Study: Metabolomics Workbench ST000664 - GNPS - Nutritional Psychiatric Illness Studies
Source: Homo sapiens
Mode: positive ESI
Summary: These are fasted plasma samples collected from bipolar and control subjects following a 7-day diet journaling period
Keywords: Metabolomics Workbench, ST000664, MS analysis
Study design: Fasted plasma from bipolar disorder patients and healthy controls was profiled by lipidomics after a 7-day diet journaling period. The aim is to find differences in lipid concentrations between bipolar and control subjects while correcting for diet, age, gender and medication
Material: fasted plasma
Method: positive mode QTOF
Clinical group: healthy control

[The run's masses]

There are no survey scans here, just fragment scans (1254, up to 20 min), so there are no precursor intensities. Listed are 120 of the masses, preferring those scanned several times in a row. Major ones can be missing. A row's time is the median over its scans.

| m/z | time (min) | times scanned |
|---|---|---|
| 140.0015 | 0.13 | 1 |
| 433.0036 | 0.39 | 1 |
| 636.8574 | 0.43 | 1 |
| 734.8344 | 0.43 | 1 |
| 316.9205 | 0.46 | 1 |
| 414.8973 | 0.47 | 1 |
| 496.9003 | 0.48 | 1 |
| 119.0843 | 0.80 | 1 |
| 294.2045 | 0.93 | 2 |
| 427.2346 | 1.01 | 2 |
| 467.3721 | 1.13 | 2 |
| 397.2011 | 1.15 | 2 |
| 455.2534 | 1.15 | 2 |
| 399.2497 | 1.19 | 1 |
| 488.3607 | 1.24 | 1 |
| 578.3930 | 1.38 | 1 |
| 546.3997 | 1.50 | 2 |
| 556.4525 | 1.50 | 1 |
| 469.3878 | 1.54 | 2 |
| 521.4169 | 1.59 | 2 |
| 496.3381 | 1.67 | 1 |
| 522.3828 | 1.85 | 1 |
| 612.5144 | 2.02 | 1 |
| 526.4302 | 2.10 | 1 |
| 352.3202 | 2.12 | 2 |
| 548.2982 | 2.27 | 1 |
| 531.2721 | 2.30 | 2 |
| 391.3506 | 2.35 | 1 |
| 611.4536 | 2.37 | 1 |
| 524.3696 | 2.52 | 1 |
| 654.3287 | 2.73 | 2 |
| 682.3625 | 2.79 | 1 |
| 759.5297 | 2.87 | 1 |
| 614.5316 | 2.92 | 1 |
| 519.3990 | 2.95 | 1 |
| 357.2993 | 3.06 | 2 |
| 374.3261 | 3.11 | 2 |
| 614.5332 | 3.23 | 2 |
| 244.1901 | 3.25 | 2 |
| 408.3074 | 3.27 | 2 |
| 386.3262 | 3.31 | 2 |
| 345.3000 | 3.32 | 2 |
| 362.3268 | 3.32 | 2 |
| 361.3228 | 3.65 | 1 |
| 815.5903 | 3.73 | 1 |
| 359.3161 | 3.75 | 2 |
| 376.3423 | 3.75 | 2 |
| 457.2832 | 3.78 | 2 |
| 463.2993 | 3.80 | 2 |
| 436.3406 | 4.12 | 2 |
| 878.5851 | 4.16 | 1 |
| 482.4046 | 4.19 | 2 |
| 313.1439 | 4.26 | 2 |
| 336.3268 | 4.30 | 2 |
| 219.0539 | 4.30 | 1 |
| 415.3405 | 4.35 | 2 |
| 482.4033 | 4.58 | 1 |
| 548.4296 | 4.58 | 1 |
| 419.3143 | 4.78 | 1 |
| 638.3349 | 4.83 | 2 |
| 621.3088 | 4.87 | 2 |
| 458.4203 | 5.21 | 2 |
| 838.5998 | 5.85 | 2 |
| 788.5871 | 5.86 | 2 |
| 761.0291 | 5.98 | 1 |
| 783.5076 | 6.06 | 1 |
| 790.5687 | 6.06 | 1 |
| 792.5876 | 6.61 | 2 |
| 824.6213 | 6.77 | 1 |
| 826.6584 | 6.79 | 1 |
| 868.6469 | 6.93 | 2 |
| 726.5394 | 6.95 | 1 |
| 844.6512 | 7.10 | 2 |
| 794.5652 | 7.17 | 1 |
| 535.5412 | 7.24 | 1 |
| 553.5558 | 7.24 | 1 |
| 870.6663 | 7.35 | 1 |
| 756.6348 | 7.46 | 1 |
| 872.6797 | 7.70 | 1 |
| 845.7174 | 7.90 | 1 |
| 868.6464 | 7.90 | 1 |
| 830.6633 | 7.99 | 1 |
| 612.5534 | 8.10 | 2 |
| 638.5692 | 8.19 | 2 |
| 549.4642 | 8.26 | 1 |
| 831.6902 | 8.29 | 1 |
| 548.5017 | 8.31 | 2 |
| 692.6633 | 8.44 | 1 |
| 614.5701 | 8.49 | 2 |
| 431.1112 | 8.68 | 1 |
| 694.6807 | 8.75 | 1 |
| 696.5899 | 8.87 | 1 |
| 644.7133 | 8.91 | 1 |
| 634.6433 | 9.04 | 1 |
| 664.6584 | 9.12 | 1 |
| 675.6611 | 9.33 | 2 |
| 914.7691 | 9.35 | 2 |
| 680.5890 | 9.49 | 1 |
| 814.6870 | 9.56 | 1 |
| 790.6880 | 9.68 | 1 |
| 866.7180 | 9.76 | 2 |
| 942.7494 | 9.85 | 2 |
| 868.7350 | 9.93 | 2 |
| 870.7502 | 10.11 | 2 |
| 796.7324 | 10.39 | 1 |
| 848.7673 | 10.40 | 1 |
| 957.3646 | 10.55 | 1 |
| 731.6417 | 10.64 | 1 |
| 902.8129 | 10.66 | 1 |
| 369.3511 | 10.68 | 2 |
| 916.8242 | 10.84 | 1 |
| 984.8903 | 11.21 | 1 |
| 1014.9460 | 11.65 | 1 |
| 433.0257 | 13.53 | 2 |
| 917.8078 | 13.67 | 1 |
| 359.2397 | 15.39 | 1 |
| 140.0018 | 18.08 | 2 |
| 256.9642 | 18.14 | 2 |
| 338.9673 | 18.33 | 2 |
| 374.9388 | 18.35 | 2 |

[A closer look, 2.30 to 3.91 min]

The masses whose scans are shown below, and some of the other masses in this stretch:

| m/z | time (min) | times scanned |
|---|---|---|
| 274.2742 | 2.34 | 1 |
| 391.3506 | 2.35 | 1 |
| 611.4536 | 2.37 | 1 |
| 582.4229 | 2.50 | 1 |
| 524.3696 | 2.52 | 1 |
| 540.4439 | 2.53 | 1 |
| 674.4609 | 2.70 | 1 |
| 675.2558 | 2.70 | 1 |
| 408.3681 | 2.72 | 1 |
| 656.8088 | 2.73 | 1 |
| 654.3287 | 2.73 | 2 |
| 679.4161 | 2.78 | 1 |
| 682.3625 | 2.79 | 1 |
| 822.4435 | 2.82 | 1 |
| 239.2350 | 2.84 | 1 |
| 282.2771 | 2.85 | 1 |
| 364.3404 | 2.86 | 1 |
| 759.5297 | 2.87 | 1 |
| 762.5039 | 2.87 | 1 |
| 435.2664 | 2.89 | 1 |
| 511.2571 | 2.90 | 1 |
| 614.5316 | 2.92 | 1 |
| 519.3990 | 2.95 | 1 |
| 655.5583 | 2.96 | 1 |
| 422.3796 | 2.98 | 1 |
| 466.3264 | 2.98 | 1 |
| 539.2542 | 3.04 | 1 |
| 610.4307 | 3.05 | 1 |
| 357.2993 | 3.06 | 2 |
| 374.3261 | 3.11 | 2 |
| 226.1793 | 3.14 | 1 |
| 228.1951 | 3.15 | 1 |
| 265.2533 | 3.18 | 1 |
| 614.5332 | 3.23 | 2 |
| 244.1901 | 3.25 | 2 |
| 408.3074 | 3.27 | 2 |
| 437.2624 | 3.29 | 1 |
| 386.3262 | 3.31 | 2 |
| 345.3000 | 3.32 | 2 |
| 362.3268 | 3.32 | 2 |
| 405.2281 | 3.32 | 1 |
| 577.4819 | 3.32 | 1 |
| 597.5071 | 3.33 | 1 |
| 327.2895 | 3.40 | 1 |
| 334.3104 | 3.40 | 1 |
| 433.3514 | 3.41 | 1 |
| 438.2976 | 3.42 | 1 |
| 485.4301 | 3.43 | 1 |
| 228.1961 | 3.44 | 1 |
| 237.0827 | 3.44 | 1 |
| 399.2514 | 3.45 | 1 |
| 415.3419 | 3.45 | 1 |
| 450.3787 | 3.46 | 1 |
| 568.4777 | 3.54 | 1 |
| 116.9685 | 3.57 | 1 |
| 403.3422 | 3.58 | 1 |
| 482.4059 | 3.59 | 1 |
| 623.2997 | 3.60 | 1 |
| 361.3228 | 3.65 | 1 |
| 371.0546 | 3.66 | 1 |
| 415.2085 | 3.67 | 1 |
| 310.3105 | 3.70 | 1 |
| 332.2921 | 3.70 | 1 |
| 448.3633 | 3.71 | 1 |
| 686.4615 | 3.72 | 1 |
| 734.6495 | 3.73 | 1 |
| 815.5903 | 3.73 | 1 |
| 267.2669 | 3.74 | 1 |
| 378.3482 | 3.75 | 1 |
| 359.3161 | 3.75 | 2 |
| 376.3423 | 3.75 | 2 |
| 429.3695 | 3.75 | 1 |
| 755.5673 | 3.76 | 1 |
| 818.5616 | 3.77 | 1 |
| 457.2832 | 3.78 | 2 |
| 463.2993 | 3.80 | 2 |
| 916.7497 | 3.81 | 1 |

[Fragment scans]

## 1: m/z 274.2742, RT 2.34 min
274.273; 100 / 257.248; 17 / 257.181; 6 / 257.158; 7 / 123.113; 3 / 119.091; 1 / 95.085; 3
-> The ion is C16H36NO2+.
Peak assignments:
274.273 = C16H36NO2+ precursor
257.248 = C16H33O2+ (NH3 lost)
95.085 = C7H11+

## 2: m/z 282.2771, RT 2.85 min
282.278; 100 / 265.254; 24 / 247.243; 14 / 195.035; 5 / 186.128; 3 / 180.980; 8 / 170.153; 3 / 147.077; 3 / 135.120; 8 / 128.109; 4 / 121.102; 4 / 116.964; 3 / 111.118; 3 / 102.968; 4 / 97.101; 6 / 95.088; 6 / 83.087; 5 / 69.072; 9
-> The ion is C18H36NO+.
Peak assignments:
282.278 = C18H36NO+ precursor
265.254 = C18H33O+ (NH3 lost)
247.243 = C18H31+ (H2O + NH3 lost)
121.102 = C9H13+
111.118 = C8H15+
97.101 = C7H13+
83.087 = C6H11+

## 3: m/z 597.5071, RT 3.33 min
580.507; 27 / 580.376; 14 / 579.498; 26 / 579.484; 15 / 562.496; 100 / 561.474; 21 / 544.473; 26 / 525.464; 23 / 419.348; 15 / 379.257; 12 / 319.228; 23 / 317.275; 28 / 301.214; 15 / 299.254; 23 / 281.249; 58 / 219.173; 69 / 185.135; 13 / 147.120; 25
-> The ion is C36H69O6+.
Peak assignments:
579.498 = C36H67O5+ (H2O lost)
562.496 = C36H66O4+•
525.464 = C36H61O2+
319.228 = C20H31O3+
281.249 = C18H33O2+

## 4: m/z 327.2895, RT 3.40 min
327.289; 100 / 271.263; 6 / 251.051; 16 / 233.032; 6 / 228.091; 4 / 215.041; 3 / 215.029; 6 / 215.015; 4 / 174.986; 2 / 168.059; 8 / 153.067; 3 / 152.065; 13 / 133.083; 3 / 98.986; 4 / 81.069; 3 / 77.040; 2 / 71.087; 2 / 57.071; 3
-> Ion formula probably C20H39O3+. This spectrum alone may not be enough to confirm it.

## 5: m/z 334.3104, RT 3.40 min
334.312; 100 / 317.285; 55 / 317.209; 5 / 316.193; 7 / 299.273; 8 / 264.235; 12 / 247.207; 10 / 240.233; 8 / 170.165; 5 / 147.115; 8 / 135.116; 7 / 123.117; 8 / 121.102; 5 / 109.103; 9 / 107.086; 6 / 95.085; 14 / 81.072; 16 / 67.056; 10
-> Ion formula probably C22H40NO+.
Peak assignments:
334.312 = C22H40NO+ precursor
317.285 = C22H37O+ (NH3 lost)
299.273 = C22H35+ (H2O + NH3 lost)
247.207 = C17H27O+ (C5H13N lost)
240.233 = C15H30NO+ (C7H10 lost)
135.116 = C10H15+
123.117 = C9H15+
121.102 = C9H13+
107.086 = C8H11+
95.085 = C7H11+

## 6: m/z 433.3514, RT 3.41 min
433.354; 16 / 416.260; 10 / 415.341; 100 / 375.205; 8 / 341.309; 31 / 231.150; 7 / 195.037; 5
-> The ion is C24H49O6+. This ion alone may not settle the call.
Peak assignments:
433.354 = C24H49O6+ precursor
415.341 = C24H47O5+ (H2O lost)

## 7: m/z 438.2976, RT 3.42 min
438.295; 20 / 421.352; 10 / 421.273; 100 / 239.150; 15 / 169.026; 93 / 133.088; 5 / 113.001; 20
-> Precursor loses NH3 to 421.273. Formula candidates: C21H45NO6P+ 0.48. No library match.

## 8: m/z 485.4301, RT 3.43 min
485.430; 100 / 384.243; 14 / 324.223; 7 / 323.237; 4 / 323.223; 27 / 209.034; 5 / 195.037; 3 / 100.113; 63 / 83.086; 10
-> Low-mass fragments fit 100.113 C6H14N+, 83.086 C6H11+. No formula scored well. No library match.

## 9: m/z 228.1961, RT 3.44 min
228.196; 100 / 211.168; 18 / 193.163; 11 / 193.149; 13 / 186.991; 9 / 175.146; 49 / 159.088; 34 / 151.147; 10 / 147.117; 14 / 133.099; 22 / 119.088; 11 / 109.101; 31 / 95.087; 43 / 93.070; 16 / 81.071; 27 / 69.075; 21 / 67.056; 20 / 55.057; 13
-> Low-mass fragments fit 109.101 C8H13+, 95.087 C7H11+. No formula scored well. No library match.

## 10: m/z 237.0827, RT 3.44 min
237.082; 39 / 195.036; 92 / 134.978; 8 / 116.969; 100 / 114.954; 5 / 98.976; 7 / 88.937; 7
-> Reads as inorganic or metal-containing ion.

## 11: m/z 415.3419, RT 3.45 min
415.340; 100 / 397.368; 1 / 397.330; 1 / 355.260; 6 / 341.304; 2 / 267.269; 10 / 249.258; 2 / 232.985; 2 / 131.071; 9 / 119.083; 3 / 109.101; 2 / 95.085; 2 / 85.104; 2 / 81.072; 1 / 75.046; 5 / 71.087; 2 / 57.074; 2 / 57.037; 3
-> Ion formula probably C24H47O5+. This scan alone may not settle the call.

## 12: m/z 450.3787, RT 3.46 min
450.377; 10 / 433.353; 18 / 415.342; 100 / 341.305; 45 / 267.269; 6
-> [M+NH4]+ of C24H48O6; a weak lead is 3-(2,3-Dihydroxypropoxy)-2-hydroxypropyl stearate, CCCCCCCCCCCCCCCCCC(=O)OCC(O)COCC(O)CO or something close to it.
Peak assignments:
450.377 = C24H52NO6+ precursor
433.353 = C24H49O6+ (NH3 lost)
415.342 = C24H47O5+ (H2O + NH3 lost)
341.305 = C21H41O3+

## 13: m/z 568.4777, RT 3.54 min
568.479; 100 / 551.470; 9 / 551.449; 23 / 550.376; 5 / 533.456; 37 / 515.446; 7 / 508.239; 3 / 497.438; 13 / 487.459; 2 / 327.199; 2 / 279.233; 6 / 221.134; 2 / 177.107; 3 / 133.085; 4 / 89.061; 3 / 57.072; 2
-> Ion formula probably C30H66NO8+. This spectrum alone may not be enough to confirm it.

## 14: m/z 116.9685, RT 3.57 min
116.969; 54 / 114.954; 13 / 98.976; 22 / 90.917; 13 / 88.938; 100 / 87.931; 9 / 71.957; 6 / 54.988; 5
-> Reads as inorganic or metal-containing ion.

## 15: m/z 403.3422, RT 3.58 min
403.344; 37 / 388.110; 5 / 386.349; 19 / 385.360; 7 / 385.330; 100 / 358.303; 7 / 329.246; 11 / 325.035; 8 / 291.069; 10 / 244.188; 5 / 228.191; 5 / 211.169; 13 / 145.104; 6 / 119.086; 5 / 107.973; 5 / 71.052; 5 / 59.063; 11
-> Formula candidates: C23H47O5+ 0.69. The first would be C23H46O5 as [M+H]+. Assuming C23H47O5+: fragment formulas: 385.330 C23H45O4+, 211.169 C13H23O2+, 119.086 C9H11+. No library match.

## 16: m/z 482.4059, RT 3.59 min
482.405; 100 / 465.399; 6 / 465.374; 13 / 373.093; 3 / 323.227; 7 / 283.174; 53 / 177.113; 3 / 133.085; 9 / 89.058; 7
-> C25H56NO7+; most likely C25H52O7 as [M+NH4]+. No structure assigned. This scan alone may not settle the call.
Peak assignments:
482.405 = C25H56NO7+ precursor
283.174 = C12H27O7+
Chance of each structure for C25H52O7 [M+NH4]+:
CCCCCCCCCCCCCOCCOCCOCCOCCOCCOCCO, p=0.16
CCCCCCCCCCCC(C)OCCOCCOCCOCCOCCOCCO (in silico), p=0.04
none of these, p=0.80

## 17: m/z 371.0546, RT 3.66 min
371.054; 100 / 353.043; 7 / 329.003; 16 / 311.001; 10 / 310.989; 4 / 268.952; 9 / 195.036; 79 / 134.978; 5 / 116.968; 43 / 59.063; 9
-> Reads as metal adduct ion. This scan alone may not settle the call.

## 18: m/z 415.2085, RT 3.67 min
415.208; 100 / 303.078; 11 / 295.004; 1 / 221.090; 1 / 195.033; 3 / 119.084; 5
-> Ion formula probably C22H32NaO6+. This scan alone may not settle the call.

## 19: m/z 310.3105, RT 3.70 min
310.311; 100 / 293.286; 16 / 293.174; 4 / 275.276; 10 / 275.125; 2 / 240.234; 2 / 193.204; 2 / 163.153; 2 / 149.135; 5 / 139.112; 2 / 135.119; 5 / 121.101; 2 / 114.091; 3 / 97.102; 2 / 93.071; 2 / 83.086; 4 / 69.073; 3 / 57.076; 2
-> Likely the lipid FA 20:1 amide (C20H39NO, [M+H]+).

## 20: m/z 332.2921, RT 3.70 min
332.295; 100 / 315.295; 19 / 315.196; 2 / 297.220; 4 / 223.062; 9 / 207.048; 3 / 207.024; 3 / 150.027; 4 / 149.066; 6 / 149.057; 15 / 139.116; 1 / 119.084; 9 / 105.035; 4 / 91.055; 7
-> Appears at about the same time as scan 19, and together they fit one molecule, C20H39NO, as [M+H]+ there and [M+Na]+ here. That would make the ion C20H39NNaO+.

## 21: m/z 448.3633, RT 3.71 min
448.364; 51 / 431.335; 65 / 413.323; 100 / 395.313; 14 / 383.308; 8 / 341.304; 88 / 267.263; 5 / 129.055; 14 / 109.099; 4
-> The ion is C24H50NO6+.
Peak assignments:
448.364 = C24H50NO6+ precursor
431.335 = C24H47O6+ (NH3 lost)
395.313 = C24H43O4+ (2 H2O + NH3 lost)
341.304 = C21H41O3+
129.055 = C6H9O3+

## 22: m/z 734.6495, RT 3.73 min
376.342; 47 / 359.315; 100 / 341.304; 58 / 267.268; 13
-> Formula candidates: C42H88NO8+ 0.41. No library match.

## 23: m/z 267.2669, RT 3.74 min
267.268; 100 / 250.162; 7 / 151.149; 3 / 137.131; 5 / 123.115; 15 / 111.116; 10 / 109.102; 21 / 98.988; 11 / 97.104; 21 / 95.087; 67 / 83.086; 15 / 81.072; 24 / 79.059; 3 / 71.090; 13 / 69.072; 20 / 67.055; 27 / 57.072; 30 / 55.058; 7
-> The ion is C18H35O+. This scan alone may not settle the call.

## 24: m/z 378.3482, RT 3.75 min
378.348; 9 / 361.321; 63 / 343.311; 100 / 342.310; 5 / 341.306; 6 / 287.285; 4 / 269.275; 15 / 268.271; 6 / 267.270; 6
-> Precursor loses H2O + NH3 to 343.311. Formula candidates: C23H44N3O+ 0.75. The first would be C23H43N3O as [M+H]+. Assuming C23H44N3O+: assigned product ions: 361.321 C23H41N2O+, 343.311 C23H39N2+, 267.270 C18H35O+. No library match.

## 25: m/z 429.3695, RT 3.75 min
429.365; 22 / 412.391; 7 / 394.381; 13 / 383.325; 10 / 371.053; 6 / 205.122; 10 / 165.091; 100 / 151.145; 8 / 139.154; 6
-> C29H49O2+; most likely C29H48O2 as [M+H]+. No structure assigned. Likely class: Prenol lipids. This scan alone may not settle the call.
Peak assignments:
205.122 = C13H17O2+
165.091 = C10H13O2+
Chance of each structure for C29H48O2 [M+H]+:
Cc1c(C)c2c(c(C)c1O)CCC(C)(C=CCC(C)CCCC(C)CCCC(C)C)O2, p=0.15
Cc1c(C)c2c(c(C)c1O)CCC(C)(CCCC(C)CCCC(C)CCC1CC1C)O2, p=0.04
C=C(C)C(CCC(C)CCCC(C)C)CCC1(C)CCc2c(C)c(O)c(C)c(C)c2O1, p=0.04
CCCCCCCCCCCCCC=CCC1(C)CCc2c(C)c(O)c(C)c(C)c2O1, p=0.03
none of these, p=0.74

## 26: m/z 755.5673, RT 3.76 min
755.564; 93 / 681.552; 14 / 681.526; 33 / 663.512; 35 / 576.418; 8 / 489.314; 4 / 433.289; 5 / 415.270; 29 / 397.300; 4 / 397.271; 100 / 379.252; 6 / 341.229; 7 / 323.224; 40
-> Formula candidates: C42H80N2O7P+ 0.29. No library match.

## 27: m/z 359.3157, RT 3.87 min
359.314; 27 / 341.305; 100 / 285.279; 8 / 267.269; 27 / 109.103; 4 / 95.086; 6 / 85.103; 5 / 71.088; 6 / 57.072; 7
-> Level 3: C21H42O4 | [M+H]+ | MG 18:0 or isomer.
Peak assignments:
359.314 = C21H43O4+ precursor
341.305 = C21H41O3+ (H2O lost)
285.279 = C18H37O2+ (C3H6O2 lost)
267.269 = C18H35O+ (C3H8O3 lost)
95.086 = C7H11+

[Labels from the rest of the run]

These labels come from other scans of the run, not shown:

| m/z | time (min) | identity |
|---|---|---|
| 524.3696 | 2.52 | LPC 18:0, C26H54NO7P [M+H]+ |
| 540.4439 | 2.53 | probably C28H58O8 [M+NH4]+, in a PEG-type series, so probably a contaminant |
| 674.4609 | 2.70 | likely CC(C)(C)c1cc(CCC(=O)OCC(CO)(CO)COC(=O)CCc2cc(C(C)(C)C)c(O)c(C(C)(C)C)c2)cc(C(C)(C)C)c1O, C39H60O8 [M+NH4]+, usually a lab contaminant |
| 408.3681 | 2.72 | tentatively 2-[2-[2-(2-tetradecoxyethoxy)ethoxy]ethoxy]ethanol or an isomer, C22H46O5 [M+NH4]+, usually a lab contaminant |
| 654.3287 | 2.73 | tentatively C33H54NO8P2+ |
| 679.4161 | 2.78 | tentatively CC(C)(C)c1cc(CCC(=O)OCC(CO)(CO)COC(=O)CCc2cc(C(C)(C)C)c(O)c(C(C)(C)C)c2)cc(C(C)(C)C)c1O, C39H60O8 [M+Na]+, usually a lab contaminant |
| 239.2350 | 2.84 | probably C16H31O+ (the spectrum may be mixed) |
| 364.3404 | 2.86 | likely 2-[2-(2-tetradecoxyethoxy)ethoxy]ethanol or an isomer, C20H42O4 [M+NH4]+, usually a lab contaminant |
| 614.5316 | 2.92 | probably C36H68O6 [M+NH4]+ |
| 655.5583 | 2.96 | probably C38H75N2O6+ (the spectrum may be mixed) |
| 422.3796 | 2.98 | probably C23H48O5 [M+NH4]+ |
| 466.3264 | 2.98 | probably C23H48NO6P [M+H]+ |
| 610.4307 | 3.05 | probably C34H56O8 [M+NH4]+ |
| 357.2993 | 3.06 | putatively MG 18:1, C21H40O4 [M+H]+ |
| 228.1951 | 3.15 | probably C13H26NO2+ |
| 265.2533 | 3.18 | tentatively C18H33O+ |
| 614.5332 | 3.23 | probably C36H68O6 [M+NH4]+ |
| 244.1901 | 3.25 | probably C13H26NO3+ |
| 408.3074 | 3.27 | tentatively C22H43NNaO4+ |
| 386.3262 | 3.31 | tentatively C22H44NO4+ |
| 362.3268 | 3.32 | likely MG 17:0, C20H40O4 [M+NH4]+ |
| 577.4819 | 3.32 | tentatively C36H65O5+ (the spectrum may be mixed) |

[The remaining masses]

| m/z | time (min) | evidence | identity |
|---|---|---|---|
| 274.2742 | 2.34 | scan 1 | C16H36NO2+ |
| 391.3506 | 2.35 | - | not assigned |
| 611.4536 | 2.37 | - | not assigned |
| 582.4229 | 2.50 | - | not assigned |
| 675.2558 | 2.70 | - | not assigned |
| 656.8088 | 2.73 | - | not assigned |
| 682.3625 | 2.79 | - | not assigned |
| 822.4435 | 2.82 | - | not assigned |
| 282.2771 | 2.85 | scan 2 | C18H36NO+ |
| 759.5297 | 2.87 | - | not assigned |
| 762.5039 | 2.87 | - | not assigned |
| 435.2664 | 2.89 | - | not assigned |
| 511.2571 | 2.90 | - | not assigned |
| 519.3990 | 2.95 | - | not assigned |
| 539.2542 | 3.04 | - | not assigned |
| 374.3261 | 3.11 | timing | probably [M+NH4]+ of the molecule that gives 357.2993 (putatively MG 18:1) |
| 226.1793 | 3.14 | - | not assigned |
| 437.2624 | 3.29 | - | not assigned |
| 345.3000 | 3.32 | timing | probably [M+H]+ of the molecule that gives 362.3268 (likely MG 17:0) |
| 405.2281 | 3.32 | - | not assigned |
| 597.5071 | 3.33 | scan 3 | C36H69O6+ |
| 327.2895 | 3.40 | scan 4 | tentatively C20H39O3+ |
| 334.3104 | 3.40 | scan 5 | tentatively C22H40NO+ |
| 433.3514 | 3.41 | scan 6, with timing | probably [M+H]+ of the molecule that gives 450.3787 (C24H48O6), usually a lab contaminant |
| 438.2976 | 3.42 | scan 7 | not assigned |
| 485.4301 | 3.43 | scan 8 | not assigned |
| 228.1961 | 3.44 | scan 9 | not assigned |
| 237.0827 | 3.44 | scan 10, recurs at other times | probably an inorganic or metal-containing ion (perhaps background, or a peak's tail) |
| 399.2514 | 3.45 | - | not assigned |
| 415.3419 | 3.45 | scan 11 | tentatively C24H47O5+ |
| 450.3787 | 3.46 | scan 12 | tentatively 3-(2,3-Dihydroxypropoxy)-2-hydroxypropyl stearate or an isomer, C24H48O6 [M+NH4]+, usually a lab contaminant |
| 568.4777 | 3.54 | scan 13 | tentatively C30H66NO8+ |
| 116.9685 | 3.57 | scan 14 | probably an inorganic or metal-containing ion |
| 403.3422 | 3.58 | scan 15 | not assigned |
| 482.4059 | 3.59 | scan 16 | probably C25H52O7 [M+NH4]+ |
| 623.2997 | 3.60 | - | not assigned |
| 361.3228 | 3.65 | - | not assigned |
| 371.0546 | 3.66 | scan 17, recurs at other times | probably a metal adduct ion (perhaps background, or a peak's tail) |
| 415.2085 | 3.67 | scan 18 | tentatively C22H32NaO6+ |
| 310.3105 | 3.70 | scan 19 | likely FA 20:1 amide, C20H39NO [M+H]+ |
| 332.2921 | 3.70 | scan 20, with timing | probably [M+Na]+ of the molecule that gives 310.3105 (likely FA 20:1 amide) |
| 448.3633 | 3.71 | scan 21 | C24H50NO6+ |
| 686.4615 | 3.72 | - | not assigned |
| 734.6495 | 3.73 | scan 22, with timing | probably [2M+NH4]+ of the molecule that gives 359.3161 (tentatively MG 18:0 or an isomer) |
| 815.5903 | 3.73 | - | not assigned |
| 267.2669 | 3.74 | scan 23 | probably C18H35O+ |
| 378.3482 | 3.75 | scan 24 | not assigned |
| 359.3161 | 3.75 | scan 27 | tentatively MG 18:0 or an isomer, C21H42O4 [M+H]+ |
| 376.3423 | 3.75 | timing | probably [M+NH4]+ of the molecule that gives 359.3161 (tentatively MG 18:0 or an isomer) |
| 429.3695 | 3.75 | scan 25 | probably C29H48O2 [M+H]+ |
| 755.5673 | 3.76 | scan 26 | not assigned |
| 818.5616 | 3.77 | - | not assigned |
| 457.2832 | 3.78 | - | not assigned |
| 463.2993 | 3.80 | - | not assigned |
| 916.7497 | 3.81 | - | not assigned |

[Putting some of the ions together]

- At 3.06 min, 2 masses probably come from one molecule, putatively MG 18:1 (C21H40O4): 357.2993 [M+H]+ and 374.3261 [M+NH4]+.
- At 3.32 min, 2 masses probably come from one molecule, likely MG 17:0 (C20H40O4): 362.3268 [M+NH4]+ and 345.3000 [M+H]+.
- At 3.46 min, 2 masses probably come from one molecule, tentatively 3-(2,3-Dihydroxypropoxy)-2-hydroxypropyl stearate or an isomer (C24H48O6), usually a lab contaminant: 450.3787 [M+NH4]+ and 433.3514 [M+H]+.
- At 3.70 min, 2 masses probably come from one molecule, likely FA 20:1 amide (C20H39NO): 310.3105 [M+H]+ and 332.2921 [M+Na]+.
- At 3.75 min, 3 masses probably come from one molecule, tentatively MG 18:0 or an isomer (C21H42O4): 359.3161 [M+H]+, 376.3423 [M+NH4]+ and 734.6495 [2M+NH4]+.